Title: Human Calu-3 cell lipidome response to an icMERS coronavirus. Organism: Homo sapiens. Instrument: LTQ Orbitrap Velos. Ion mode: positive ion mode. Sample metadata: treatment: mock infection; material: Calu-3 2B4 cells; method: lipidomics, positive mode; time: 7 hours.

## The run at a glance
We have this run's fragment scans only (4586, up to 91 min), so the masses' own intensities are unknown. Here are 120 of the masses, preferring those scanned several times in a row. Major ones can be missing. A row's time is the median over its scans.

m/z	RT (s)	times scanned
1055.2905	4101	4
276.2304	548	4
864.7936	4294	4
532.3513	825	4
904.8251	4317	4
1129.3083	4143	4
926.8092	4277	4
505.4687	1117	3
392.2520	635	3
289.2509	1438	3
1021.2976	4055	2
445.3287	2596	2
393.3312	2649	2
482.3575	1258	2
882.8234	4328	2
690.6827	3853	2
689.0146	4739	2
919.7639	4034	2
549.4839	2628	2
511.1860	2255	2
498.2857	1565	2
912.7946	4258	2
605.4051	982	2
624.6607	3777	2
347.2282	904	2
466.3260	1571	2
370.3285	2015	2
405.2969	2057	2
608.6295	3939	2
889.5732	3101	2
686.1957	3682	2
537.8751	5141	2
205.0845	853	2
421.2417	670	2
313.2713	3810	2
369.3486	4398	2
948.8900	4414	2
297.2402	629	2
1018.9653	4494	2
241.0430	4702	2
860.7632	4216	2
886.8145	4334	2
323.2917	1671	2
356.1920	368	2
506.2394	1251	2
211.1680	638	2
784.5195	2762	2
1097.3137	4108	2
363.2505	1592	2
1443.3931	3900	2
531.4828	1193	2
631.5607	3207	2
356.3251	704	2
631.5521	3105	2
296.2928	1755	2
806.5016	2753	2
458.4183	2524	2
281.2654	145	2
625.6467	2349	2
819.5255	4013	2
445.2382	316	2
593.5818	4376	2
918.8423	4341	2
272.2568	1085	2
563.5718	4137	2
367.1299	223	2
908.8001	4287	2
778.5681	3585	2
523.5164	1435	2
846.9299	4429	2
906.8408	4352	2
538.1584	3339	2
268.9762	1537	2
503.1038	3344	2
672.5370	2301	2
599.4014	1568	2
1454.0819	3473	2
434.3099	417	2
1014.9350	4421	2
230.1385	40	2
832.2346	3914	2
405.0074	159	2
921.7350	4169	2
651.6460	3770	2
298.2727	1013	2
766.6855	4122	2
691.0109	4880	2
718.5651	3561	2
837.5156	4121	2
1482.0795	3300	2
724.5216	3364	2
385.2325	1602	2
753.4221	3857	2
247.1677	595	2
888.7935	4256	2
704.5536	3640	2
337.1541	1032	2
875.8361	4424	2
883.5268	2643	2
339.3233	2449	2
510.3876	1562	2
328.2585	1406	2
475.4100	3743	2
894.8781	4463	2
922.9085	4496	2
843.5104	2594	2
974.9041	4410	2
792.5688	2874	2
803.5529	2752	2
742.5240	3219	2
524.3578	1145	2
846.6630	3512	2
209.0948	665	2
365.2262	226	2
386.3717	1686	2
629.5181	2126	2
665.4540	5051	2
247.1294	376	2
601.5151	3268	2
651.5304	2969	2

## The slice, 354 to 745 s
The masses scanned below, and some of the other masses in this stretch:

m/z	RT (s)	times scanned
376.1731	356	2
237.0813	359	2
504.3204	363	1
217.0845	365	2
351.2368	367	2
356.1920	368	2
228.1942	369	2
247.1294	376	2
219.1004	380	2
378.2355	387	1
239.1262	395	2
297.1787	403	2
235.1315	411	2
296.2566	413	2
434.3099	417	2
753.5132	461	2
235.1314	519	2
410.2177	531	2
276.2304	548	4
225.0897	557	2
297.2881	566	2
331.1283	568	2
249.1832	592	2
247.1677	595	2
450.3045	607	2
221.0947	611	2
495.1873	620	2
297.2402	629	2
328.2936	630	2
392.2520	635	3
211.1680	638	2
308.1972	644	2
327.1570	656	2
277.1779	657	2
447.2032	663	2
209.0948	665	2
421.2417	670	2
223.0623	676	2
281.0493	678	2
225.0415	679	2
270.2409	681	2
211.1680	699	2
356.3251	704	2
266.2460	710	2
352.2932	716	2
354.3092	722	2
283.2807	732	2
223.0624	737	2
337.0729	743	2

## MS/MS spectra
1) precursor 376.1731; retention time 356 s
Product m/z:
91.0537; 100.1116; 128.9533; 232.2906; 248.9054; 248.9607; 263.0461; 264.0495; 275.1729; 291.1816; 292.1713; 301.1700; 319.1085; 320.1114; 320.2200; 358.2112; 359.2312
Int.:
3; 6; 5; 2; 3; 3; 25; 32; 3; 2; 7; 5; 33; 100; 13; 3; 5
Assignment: Tentative composition C20H26NO6+. This scan alone may not settle the call. (p = 0.69)

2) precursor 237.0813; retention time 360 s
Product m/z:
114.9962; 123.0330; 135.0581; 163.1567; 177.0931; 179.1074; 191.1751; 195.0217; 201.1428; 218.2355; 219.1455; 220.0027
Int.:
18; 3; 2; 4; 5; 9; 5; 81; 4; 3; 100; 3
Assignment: Reads as inorganic or metal-containing ion. This scan alone may not settle the call. (p = 0.91)

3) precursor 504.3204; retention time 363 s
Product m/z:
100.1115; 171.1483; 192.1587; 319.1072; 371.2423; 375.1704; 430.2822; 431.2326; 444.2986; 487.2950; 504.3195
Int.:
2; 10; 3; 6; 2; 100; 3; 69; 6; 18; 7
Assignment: Fragments: 431.2326 C25H36O4P+, 375.1704 C21H28O4P+. Tentative composition C29H47NO4P+. (p = 0.59).
Possible structures for C29H43O4P [M+NH4]+ (probability):
- CC(C)(C)c1cc2c(c(C(C)(C)C)c1)OP(=O)(O)Oc1c(cc(C(C)(C)C)cc1C(C)(C)C)C2 (0.47)
- not listed (0.53)

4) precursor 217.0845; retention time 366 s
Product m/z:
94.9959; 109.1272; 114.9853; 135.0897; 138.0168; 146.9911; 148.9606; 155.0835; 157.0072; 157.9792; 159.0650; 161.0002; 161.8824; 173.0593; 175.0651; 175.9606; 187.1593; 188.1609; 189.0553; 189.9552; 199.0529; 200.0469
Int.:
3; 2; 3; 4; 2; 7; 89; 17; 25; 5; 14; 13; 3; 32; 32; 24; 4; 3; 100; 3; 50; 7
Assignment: The ion is C13H13O3+. This scan alone may not settle the call. Some main peaks are unassigned, so the spectrum may be mixed.

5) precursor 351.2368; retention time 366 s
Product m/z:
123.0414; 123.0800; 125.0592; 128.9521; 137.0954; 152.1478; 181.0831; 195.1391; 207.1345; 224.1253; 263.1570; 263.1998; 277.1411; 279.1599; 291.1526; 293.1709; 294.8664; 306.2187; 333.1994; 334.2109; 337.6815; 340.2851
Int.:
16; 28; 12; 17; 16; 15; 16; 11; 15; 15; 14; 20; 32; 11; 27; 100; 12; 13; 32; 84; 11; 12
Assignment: Precursor loses NH3 to 334.2109. Fragments with one fitting formula: 137.0954 C9H13O+, 125.0592 C7H9O2+, 123.0800 C8H11O+.

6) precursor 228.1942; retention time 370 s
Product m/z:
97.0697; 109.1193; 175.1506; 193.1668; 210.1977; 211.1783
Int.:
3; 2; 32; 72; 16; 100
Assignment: Tentative composition C13H26NO2+. This scan alone may not settle the call. Some main peaks are unassigned, so the spectrum may be mixed.

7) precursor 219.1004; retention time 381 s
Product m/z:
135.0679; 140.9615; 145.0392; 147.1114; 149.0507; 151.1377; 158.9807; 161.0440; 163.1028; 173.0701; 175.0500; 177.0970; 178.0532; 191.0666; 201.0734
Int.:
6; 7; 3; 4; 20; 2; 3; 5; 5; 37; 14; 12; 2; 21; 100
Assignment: The ion is C13H15O3+. This scan alone may not settle the call. Some main peaks are unassigned, so the spectrum may be mixed.

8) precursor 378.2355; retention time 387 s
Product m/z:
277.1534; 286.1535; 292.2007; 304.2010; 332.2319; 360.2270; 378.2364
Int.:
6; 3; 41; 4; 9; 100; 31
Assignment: Assigned ions: 360.2270 C20H30N3O3+, 332.2319 C19H30N3O2+, 292.2007 C16H26N3O2+, 277.1534 C15H21N2O3+. C20H32N3O4+; most likely C20H31N3O4 as [M+H]+. No structure assigned. (p = 0.73).
Possible structures for C20H31N3O4 [M+H]+ (probability):
- CC(C)(C)C(=O)Nc1cc(NC(=O)C(C)(C)C)cc(NC(=O)C(C)(C)O)c1 (in silico) (0.15)
- not listed (0.85)

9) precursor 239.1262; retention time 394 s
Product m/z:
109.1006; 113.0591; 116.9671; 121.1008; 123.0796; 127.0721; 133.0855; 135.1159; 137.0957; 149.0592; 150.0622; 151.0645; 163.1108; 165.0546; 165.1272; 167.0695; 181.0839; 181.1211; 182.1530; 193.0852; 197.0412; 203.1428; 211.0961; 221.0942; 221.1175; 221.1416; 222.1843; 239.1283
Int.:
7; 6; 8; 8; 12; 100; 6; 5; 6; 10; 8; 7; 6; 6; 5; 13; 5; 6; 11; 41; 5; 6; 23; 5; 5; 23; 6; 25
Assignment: Fragments: 211.0961 C11H15O4+, 193.0852 C11H13O3+, 167.0695 C9H11O3+, 149.0592 C9H9O2+, 123.0796 C8H11O+, 121.1008 C9H13+. C13H19O4+; most likely C13H18O4 as [M+H]+. No structure assigned.

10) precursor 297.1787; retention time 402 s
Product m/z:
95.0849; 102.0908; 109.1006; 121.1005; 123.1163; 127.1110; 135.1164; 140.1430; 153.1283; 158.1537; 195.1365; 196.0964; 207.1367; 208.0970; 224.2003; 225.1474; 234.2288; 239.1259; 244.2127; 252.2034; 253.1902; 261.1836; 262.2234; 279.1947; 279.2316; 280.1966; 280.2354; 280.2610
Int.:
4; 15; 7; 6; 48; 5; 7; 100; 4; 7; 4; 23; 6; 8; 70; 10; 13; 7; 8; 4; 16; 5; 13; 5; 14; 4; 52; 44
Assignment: Tentative composition C15H25N2O4+. This scan alone may not settle the call. (p = 0.69)

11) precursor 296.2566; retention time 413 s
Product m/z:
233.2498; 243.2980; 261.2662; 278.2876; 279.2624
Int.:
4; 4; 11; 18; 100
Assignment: The ion is C18H34NO2+. This scan alone may not settle the call. Some main peaks are unassigned, so the spectrum may be mixed.

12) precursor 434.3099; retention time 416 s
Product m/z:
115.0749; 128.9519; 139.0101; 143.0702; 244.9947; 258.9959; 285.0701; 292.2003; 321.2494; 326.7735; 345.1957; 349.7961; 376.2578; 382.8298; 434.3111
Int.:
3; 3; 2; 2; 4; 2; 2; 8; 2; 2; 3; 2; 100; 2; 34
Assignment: C23H40N5O3+; most likely C23H39N5O3 as [M+H]+. No structure assigned. This scan alone may not settle the call. (p = 0.70)

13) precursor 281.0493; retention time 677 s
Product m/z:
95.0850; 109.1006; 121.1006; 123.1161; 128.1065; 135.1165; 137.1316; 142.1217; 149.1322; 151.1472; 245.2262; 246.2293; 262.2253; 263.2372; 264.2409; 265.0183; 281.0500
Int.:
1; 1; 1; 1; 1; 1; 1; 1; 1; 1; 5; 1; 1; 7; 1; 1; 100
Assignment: Unknown.

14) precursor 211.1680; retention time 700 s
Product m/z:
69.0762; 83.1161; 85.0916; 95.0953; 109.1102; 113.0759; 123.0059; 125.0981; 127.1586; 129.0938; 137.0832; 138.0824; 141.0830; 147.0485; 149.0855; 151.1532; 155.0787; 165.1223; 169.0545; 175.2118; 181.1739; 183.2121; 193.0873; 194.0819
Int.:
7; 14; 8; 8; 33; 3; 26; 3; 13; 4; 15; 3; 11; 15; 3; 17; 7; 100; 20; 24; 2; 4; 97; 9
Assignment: The ion is C13H23O2+. This scan alone may not settle the call. Some main peaks are unassigned, so the spectrum may be mixed.

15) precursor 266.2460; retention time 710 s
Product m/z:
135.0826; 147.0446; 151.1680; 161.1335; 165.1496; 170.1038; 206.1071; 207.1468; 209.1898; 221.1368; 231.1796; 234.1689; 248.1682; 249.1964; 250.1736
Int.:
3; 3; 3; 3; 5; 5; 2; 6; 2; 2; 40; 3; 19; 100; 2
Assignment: Tentative composition C17H32NO+. Some main peaks are unassigned, so the spectrum may be mixed.

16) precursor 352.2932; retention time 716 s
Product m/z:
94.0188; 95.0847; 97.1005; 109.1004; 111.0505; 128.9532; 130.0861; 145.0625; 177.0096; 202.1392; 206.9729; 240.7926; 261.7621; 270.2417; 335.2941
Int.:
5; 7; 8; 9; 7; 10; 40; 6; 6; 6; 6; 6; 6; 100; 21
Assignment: Tentative composition C20H38N3O2+. This scan alone may not settle the call. (p = 0.79)

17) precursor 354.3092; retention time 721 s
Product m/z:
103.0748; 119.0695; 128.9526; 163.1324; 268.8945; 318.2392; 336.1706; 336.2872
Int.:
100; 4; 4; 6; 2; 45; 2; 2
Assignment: Reads as siloxane background ion. This scan alone may not settle the call. (p = 0.93)

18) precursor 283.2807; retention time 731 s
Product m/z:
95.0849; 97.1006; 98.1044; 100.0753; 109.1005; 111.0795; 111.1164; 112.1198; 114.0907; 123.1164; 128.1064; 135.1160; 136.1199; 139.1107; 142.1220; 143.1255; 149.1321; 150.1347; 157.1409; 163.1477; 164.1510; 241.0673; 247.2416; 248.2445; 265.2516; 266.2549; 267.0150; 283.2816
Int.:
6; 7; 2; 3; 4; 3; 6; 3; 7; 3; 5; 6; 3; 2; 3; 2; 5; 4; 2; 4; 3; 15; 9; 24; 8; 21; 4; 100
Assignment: The ion is C18H36NO+. What was isolated is the M+1 isotope of that ion.

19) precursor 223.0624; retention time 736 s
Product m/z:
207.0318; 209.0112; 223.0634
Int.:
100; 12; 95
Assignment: Reads as siloxane background ion. (p = 0.95)

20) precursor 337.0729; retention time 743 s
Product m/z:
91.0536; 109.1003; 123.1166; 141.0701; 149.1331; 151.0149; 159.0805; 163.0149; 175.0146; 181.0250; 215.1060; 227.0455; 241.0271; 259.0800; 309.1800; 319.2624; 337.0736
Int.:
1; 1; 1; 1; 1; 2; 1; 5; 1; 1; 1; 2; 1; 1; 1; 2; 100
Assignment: Fragments with one fitting formula: 123.1166 C9H15+, 109.1003 C8H13+, 91.0536 C7H7+.

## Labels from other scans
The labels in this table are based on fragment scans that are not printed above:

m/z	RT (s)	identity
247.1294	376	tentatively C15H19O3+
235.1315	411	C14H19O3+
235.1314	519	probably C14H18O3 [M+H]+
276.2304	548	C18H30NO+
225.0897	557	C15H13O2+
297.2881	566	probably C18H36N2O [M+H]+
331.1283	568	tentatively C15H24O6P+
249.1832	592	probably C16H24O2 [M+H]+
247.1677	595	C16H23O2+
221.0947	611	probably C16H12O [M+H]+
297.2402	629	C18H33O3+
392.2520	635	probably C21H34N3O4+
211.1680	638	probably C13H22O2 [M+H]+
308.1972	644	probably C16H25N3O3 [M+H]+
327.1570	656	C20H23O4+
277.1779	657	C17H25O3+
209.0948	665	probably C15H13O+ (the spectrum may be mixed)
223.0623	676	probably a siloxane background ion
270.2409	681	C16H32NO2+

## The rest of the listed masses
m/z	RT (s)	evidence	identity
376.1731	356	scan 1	tentatively C20H26NO6+
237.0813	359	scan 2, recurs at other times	probably an inorganic or metal-containing ion (perhaps background, or a peak's tail)
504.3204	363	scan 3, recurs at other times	tentatively C29H47NO4P+ (perhaps background, or a peak's tail)
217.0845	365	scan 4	probably C13H13O3+ (the spectrum may be mixed)
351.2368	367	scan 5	unlabelled
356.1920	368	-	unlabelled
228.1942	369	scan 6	tentatively C13H26NO2+ (the spectrum may be mixed)
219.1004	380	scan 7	probably C13H15O3+ (the spectrum may be mixed)
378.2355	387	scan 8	probably C20H31N3O4 [M+H]+
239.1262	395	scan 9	probably C13H18O4 [M+H]+
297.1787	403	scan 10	tentatively C15H25N2O4+
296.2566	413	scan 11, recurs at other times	probably C18H34NO2+ (the spectrum may be mixed) (perhaps background, or a peak's tail)
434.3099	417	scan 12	probably C23H39N5O3 [M+H]+
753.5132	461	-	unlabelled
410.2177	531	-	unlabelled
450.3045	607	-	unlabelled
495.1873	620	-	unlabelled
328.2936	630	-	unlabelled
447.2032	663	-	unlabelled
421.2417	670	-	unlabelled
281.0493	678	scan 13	unlabelled
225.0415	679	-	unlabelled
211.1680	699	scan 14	probably C13H23O2+ (the spectrum may be mixed)
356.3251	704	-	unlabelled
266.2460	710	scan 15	tentatively C17H32NO+ (the spectrum may be mixed)
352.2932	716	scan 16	tentatively C20H38N3O2+
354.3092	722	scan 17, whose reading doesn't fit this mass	unlabelled
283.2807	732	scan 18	perhaps an isotope peak of C18H36NO+
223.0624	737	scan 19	probably a siloxane background ion
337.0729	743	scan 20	unlabelled